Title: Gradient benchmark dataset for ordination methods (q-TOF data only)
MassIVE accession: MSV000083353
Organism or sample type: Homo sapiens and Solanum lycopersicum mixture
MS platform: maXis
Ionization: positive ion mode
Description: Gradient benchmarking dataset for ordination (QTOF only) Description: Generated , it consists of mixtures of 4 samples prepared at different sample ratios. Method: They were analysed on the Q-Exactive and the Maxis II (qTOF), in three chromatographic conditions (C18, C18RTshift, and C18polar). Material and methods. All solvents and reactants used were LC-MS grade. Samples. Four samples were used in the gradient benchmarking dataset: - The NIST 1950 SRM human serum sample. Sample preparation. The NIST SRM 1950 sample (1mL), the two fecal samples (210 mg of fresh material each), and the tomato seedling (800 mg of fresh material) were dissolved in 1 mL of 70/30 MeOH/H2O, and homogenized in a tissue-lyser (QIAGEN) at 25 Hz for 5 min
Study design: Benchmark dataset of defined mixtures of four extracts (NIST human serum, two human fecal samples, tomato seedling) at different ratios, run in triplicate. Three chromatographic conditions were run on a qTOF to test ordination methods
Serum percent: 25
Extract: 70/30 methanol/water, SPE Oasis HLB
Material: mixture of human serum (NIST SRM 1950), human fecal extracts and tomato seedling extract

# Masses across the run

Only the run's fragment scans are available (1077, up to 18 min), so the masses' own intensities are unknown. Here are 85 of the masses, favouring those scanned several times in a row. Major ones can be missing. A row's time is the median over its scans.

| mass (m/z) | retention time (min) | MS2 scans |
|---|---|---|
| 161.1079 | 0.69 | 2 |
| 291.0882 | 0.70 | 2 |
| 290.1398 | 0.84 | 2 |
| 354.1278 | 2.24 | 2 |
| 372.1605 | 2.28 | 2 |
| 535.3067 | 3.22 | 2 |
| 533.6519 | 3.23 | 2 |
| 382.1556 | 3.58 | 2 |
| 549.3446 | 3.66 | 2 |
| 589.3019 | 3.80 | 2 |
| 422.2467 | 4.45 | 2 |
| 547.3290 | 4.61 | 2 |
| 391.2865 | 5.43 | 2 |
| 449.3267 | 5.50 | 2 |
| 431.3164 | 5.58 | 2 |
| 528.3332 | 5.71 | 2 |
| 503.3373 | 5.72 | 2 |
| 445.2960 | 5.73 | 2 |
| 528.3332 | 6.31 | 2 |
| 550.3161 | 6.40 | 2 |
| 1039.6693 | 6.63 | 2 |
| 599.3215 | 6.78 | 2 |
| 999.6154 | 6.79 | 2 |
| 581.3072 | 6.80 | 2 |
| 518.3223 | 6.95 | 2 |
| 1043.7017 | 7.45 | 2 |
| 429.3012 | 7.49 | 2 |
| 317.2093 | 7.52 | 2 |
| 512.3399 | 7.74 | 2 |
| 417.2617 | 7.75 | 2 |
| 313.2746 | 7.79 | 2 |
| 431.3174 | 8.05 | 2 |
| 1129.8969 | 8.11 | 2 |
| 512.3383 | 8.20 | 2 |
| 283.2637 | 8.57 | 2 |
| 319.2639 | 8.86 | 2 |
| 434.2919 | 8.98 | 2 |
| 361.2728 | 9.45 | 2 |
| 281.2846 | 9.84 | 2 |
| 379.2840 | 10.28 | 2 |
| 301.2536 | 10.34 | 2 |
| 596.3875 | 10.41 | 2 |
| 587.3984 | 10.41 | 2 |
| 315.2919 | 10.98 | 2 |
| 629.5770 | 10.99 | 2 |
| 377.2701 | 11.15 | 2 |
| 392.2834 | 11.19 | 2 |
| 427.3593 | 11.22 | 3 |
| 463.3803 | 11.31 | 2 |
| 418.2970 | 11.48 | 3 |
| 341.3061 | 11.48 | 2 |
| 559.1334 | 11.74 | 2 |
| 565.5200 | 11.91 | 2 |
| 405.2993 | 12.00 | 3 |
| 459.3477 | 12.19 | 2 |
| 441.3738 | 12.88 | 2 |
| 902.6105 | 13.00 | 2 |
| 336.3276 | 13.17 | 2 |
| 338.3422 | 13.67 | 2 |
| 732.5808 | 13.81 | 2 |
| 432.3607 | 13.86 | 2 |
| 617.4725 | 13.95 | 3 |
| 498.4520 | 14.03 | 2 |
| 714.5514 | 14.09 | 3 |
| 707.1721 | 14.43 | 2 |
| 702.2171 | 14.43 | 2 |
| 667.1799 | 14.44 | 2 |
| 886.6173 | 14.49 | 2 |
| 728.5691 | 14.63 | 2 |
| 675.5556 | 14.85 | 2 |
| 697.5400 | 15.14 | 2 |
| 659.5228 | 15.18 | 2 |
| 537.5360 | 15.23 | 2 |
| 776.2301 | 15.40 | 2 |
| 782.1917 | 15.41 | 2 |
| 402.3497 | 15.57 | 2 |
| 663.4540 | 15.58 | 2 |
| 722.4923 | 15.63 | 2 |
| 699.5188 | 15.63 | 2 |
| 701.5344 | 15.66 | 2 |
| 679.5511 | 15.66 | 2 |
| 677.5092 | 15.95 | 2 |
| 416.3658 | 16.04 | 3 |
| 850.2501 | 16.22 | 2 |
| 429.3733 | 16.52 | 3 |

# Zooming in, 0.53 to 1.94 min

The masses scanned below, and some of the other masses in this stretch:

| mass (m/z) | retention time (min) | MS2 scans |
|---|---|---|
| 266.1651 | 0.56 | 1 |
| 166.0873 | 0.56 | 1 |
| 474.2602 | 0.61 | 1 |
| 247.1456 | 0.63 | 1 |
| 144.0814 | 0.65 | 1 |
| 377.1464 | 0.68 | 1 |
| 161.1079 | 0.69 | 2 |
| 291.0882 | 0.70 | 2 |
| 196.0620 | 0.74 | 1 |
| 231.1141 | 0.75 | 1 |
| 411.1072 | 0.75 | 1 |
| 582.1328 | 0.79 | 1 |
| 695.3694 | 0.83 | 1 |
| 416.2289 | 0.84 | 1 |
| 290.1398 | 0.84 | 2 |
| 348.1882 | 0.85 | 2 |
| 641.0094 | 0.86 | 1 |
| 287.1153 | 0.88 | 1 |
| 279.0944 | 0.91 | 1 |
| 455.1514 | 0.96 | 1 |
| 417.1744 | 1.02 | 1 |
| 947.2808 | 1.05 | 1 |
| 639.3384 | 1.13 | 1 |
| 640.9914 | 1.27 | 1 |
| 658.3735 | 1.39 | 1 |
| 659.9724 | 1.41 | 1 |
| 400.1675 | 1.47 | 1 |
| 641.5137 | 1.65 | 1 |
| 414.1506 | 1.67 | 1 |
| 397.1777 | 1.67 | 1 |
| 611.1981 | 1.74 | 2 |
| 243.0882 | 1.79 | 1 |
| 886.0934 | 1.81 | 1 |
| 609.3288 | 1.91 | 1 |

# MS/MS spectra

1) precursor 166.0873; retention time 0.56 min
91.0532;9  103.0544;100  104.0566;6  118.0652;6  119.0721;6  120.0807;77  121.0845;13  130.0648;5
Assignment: Tentatively Phenylalanine, NC(Cc1ccccc1)C(=O)O (C9H11NO2, [M+H]+).
Ranked candidates for C9H11NO2 [M+H]+: 66% Phenylalanine, NC(Cc1ccccc1)C(=O)O | 34% other
Annotated peaks: m/z 91.0532 C7H7+ | m/z 103.0544 C8H7+ | m/z 118.0652 C8H8N+ | m/z 120.0807 C8H10N+ | m/z 130.0648 C9H8N+

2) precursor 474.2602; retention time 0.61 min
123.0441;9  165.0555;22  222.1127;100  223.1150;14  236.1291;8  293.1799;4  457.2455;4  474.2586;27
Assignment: Likely Di-dihydrocaffeoyl spermidine, O=C(CCc1ccc(O)c(O)c1)NCCCCNCCCNC(=O)CCc1ccc(O)c(O)c1 (C25H35N3O6, [M+H]+).
Ranked candidates for C25H35N3O6 [M+H]+: 77% Di-dihydrocaffeoyl spermidine, O=C(CCc1ccc(O)c(O)c1)NCCCCNCCCNC(=O)CCc1ccc(O)c(O)c1 | 6% NCCCCN(CCCNC(=O)CCc1ccc(O)c(O)c1)C(=O)CCc1ccc(O)c(O)c1 | 3% NCCCNCCCCN(C(=O)CCc1ccc(O)c(O)c1)C(=O)CCc1ccc(O)c(O)c1 | 3% NCCCN(CCCCNC(=O)CCc1ccc(O)c(O)c1)C(=O)CCc1ccc(O)c(O)c1 | 11% other
Annotated peaks: m/z 123.0441 C7H7O2+ (*Cc1ccc(O)c(O)c1) | m/z 165.0555 C9H9O3+ (*C(=O)CCc1ccc(O)c(O)c1) | m/z 222.1127 C12H16NO3+ (*CCCNC(=O)CCc1ccc(O)c(O)c1) | m/z 236.1291 C13H18NO3+ (*CCCCNC(=O)CCc1ccc(O)c(O)c1) | m/z 474.2586 precursor

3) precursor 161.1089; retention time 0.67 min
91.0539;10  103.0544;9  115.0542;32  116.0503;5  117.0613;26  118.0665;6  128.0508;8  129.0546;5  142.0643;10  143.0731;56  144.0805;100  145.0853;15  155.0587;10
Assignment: Likely Tryptamine, NCCc1c[nH]c2ccccc12 (C10H12N2, [M+H]+). Likely class: Indoles and derivatives.
Ranked candidates for C10H12N2 [M+H]+: 81% Tryptamine, NCCc1c[nH]c2ccccc12 | 19% other
Annotated peaks: m/z 91.0539 C7H7+ | m/z 103.0544 C8H7+ | m/z 115.0542 C9H7+ | m/z 116.0503 C8H6N+ | m/z 143.0731 C10H9N+• | m/z 144.0805 C10H10N+

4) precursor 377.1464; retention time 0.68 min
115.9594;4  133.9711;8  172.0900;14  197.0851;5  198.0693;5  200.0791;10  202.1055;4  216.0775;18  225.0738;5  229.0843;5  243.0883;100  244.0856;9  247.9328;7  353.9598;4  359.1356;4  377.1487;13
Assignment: Likely Riboflavin, Cc1cc2nc3c(=O)[nH]c(=O)nc-3n(CC(O)C(O)C(O)CO)c2cc1C (C17H20N4O6, [M+H]+).
Ranked candidates for C17H20N4O6 [M+H]+: 89% Riboflavin, Cc1cc2nc3c(=O)[nH]c(=O)nc-3n(CC(O)C(O)C(O)CO)c2cc1C | 11% other
Annotated peaks: m/z 133.9711 C2NO6+ | m/z 216.0775 C11H10N3O2+ | m/z 243.0883 C12H11N4O2+ (*n1c2nc(=O)[nH]c(=O)c-2nc2cc(C)c(C)cc21) | m/z 244.0856 C16H10N3+ | m/z 359.1356 C17H19N4O5+ | m/z 377.1487 precursor

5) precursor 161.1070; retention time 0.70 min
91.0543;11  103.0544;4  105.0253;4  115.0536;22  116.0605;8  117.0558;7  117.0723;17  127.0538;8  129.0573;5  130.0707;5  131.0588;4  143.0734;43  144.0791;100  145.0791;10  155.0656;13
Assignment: Likely Tryptamine, NCCc1c[nH]c2ccccc12 (C10H12N2, [M+H]+).

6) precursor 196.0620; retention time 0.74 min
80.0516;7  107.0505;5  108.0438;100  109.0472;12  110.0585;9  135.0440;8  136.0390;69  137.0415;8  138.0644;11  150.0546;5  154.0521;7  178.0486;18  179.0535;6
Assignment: Likely N-Acetyl Mesalazine, CC(=O)Nc1ccc(O)c(C(=O)O)c1 (C9H9NO4, [M+H]+). This scan alone may not settle the call.
Ranked candidates for C9H9NO4 [M+H]+: 89% N-Acetyl Mesalazine, CC(=O)Nc1ccc(O)c(C(=O)O)c1 | 11% other
Annotated peaks: m/z 108.0438 C6H6NO+ | m/z 135.0440 C8H7O2+ | m/z 136.0390 C7H6NO2+ | m/z 150.0546 C8H8NO2+ | m/z 178.0486 C9H8NO3+

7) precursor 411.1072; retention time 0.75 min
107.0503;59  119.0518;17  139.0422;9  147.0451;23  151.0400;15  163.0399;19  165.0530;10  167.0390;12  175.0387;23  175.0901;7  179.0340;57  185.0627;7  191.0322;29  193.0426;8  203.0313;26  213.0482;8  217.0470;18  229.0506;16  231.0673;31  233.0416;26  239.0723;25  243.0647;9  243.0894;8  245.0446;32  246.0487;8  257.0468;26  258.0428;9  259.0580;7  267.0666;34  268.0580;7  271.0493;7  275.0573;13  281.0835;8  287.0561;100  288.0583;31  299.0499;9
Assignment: Likely formula C22H18O8 ([M+H]+, ion C22H19O8+).
Annotated peaks: m/z 107.0503 C7H7O+ | m/z 147.0451 C9H7O2+ | m/z 151.0400 C8H7O3+ | m/z 163.0399 C9H7O3+ | m/z 175.0387 C10H7O3+ | m/z 179.0340 C9H7O4+ | m/z 229.0506 C13H9O4+ | m/z 243.0647 C14H11O4+ | m/z 245.0446 C13H9O5+ | m/z 267.0666 C16H11O4+ | m/z 287.0561 C15H11O6+

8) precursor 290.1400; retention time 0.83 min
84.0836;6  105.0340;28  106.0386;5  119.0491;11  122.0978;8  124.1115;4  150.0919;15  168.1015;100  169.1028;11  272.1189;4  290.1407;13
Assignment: Tentatively Benzoylecgonine, CN1C2CCC1C(C(=O)O)C(OC(=O)c1ccccc1)C2 or a related isomer (C16H19NO4, [M+H]+). Likely class: Benzene and substituted derivatives.
Ranked candidates for C16H19NO4 [M+H]+: 45% Benzoylecgonine, CN1C2CCC1C(C(=O)O)C(OC(=O)c1ccccc1)C2 | 6% Norcocaine, COC(=O)C1C2CCC(CC1OC(=O)c1ccccc1)N2 | 3% CN1C2CCC1CC(OC(=O)c1ccccc1)(C(=O)O)C2 | 46% other
Annotated peaks: m/z 105.0340 C7H5O+ | m/z 119.0491 C8H7O+ | m/z 124.1115 C8H14N+ | m/z 150.0919 C9H12NO+ | m/z 168.1015 C9H14NO2+ | m/z 290.1407 precursor

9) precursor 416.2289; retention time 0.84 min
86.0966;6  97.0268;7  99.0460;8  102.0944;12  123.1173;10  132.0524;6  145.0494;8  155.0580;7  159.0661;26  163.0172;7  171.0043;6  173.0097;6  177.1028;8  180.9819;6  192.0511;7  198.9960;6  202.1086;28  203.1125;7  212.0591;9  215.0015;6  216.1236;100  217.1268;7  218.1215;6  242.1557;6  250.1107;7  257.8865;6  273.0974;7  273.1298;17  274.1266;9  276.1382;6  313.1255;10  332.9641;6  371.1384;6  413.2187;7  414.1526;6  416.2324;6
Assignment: Likely formula C20H33NO8 ([M+H]+, ion C20H34NO8+). This scan alone may not settle the call.
Ranked candidates for C20H33NO8 [M+H]+: 14% COC(=O)CCC(=O)OCCN1C(C)(C)CC(OC(=O)CCC(=O)O)CC1(C)C (in silico) | 86% other
Annotated peaks: m/z 86.0966 C5H12N+ | m/z 123.1173 C9H15+ | m/z 145.0494 C6H9O4+ | m/z 159.0661 C7H11O4+ | m/z 192.0511 C6H10NO6+ | m/z 202.1086 C9H16NO4+ | m/z 216.1236 C10H18NO4+ | m/z 273.0974 C12H17O7+ | m/z 274.1266 C12H20NO6+ | m/z 416.2324 precursor

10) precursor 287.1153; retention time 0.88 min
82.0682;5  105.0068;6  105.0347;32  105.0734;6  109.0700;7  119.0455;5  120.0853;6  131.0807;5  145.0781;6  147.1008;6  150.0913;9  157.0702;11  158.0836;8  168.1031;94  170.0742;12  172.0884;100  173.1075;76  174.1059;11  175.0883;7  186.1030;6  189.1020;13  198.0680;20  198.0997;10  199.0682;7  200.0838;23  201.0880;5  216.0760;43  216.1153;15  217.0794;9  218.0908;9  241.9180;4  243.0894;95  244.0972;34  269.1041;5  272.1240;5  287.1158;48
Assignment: Tentatively 10-(2-hydroxyethyl)-7,8-dimethylbenzo[g]pteridine-2,4-dione, Cc1cc2nc3c(=O)[nH]c(=O)nc-3n(CCO)c2cc1C (C14H14N4O3, [M+H]+). This scan alone may not settle the call.
Ranked candidates for C14H14N4O3 [M+H]+: 64% 10-(2-hydroxyethyl)-7,8-dimethylbenzo[g]pteridine-2,4-dione, Cc1cc2nc3c(=O)[nH]c(=O)nc-3n(CCO)c2cc1C | 36% other
Annotated peaks: m/z 105.0347 C7H5O+ | m/z 119.0455 C3H7N2O3+ | m/z 150.0913 C9H12NO+ | m/z 172.0884 C12H12O+• | m/z 173.1075 C11H13N2+ | m/z 186.1030 C11H12N3+ | m/z 189.1020 C11H13N2O+ | m/z 216.0760 C11H10N3O2+ | m/z 218.0908 C11H12N3O2+ | m/z 269.1041 C14H13N4O2+ | m/z 287.1158 precursor

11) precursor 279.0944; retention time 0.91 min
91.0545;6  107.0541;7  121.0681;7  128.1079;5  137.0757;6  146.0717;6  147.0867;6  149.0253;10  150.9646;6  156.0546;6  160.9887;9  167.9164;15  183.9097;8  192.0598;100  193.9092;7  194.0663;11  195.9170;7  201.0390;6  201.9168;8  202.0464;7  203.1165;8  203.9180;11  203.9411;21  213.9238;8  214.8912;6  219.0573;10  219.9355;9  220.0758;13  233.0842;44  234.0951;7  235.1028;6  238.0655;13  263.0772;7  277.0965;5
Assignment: Ion formula probably C18H16OP+. The call may need more than this one scan. Some main peaks are unassigned, so the spectrum may be mixed.

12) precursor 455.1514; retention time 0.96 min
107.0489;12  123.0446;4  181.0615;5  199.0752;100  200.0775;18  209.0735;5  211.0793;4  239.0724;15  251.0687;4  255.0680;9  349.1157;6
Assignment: Likely formula C28H22O6 ([M+H]+, ion C28H23O6+). This scan alone may not settle the call.
Ranked candidates for C28H22O6 [M+H]+: 20% Pallidol, Oc1ccc(C2c3c(O)cc(O)cc3C3C(c4ccc(O)cc4)c4c(O)cc(O)cc4C23)cc1 | 4% epsilon-viniferin, Oc1ccc(C=Cc2cc(O)cc3c2C(c2cc(O)cc(O)c2)C(c2ccc(O)cc2)O3)cc1 | 3% Oc1ccc(C=Cc2cc(O)cc3c2C(c2ccc(O)cc2O)C(c2ccc(O)cc2)O3)cc1 | 73% other
Annotated peaks: m/z 107.0489 C7H7O+ | m/z 123.0446 C7H7O2+ | m/z 199.0752 C13H11O2+ | m/z 251.0687 C16H11O3+

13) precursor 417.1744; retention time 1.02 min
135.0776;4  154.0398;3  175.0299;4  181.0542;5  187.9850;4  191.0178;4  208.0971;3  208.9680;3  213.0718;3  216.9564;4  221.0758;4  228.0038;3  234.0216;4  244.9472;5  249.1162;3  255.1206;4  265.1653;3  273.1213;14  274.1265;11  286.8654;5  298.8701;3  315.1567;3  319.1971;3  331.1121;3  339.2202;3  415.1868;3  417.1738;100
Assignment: Mass differences fit H3PO4 to 319.1971, C6H10O5 to 255.1206. No formula scored well. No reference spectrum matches.

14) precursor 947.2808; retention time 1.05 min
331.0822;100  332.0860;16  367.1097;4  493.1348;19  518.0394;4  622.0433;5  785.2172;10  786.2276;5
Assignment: Tentatively Malvidin-3-(p-coumaroyl)-rutinoside-5-glucoside, COc1cc(-c2[o+]c3cc(O)cc(OC4OC(CO)C(O)C(O)C4O)c3cc2OC2OC(COC3OC(C)C(OC(=O)C=Cc4ccc(O)cc4)C(O)C3O)C(O)C(O)C2O)cc(OC)c1O or a related isomer (C44H51O23, [M]+). Likely class: Flavonoids.
Annotated peaks: m/z 331.0822 C17H15O7+ | m/z 493.1348 C23H25O12+ | m/z 785.2172 C34H41O21+

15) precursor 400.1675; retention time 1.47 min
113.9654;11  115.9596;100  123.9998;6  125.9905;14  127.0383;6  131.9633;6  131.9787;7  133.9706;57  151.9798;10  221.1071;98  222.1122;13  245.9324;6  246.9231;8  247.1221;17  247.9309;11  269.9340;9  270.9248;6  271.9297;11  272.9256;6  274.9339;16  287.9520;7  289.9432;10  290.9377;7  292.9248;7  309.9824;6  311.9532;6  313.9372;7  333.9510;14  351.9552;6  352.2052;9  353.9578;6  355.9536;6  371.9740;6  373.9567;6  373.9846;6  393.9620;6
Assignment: Ion formula probably C21H26N3O3S+. This scan alone may not settle the call.
Annotated peaks: m/z 113.9654 C3NO2S+ | m/z 127.0383 C6H7O3+ | m/z 221.1071 C15H13N2+ | m/z 247.1221 C17H15N2+

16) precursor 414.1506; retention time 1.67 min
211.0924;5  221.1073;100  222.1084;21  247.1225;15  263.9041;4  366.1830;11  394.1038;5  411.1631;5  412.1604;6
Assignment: Likely formula C21H23N3O4S ([M+H]+, ion C21H24N3O4S+).
Annotated peaks: m/z 221.1073 C15H13N2+ | m/z 247.1225 C17H15N2+ | m/z 366.1830 C21H24N3O3+

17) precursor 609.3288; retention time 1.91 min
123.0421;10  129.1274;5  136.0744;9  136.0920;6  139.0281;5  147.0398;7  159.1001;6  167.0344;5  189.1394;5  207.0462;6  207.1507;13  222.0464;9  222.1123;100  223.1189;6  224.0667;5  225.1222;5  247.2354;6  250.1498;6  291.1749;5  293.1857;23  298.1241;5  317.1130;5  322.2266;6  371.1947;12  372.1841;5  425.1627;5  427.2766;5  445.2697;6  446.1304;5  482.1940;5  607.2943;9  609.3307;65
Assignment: Likely formula C33H44N4O7 ([M+H]+, ion C33H45N4O7+).
Annotated peaks: m/z 123.0421 C5H5N3O+• | m/z 129.1274 C8H17O+ | m/z 147.0398 C4H7N2O4+ | m/z 189.1394 C12H17N2+ | m/z 207.1507 C12H19N2O+ | m/z 222.1123 C12H16NO3+ | m/z 224.0667 C9H10N3O4+ | m/z 225.1222 C11H17N2O3+ | m/z 291.1749 C21H23O+ | m/z 293.1857 C16H25N2O3+ | m/z 298.1241 C21H16NO+ | m/z 317.1130 C16H17N2O5+ | m/z 322.2266 C21H28N3+ | m/z 425.1627 C24H25O7+ | m/z 427.2766 C29H35N2O+ | m/z 445.2697 C25H37N2O5+ | m/z 482.1940 C25H28N3O7+ | m/z 609.3307 precursor

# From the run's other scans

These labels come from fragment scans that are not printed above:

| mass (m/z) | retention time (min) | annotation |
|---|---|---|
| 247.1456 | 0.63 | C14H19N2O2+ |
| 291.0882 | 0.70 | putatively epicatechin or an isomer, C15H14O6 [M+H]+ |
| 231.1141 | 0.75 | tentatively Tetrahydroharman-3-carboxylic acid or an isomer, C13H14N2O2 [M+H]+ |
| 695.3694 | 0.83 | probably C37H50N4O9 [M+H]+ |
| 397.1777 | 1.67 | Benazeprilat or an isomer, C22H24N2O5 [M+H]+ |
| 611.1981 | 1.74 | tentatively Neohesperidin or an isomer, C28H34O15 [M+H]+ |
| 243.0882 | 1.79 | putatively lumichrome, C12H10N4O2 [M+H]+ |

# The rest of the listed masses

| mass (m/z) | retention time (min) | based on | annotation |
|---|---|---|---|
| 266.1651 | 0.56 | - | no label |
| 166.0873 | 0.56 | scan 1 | tentatively Phenylalanine, C9H11NO2 [M+H]+ |
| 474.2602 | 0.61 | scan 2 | likely Di-dihydrocaffeoyl spermidine, C25H35N3O6 [M+H]+ |
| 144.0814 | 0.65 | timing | probably [M+H-NH3]+ of the molecule that gives 161.1079 (likely Tryptamine) |
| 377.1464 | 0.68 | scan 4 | likely Riboflavin, C17H20N4O6 [M+H]+ |
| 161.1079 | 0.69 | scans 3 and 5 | likely Tryptamine, C10H12N2 [M+H]+ |
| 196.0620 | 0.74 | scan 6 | likely N-Acetyl Mesalazine, C9H9NO4 [M+H]+ |
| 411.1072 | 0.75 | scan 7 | probably C22H18O8 [M+H]+ |
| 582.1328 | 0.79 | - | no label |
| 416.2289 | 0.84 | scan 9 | probably C20H33NO8 [M+H]+ |
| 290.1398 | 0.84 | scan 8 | tentatively Benzoylecgonine or an isomer, C16H19NO4 [M+H]+ |
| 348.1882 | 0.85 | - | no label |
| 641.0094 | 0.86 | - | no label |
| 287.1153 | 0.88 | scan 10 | tentatively 10-(2-hydroxyethyl)-7,8-dimethylbenzo[g]pteridine-2,4-dione, C14H14N4O3 [M+H]+ |
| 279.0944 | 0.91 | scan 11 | tentatively C18H16OP+ (the spectrum may be mixed) |
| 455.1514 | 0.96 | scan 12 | probably C28H22O6 [M+H]+ |
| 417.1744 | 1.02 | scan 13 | no label |
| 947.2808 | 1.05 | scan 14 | tentatively Malvidin-3-(p-coumaroyl)-rutinoside-5-glucoside or an isomer, C44H51O23 [M]+ |
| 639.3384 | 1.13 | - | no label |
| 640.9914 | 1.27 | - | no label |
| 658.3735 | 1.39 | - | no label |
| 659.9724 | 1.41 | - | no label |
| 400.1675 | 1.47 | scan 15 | tentatively C21H26N3O3S+ |
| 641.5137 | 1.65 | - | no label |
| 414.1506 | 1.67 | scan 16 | probably C21H23N3O4S [M+H]+ |
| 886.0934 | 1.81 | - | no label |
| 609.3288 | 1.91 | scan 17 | probably C33H44N4O7 [M+H]+ |

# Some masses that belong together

- At 0.69 min, 2 masses probably come from one molecule, likely Tryptamine (C10H12N2): 161.1079 [M+H]+ and 144.0814 [M+H-NH3]+.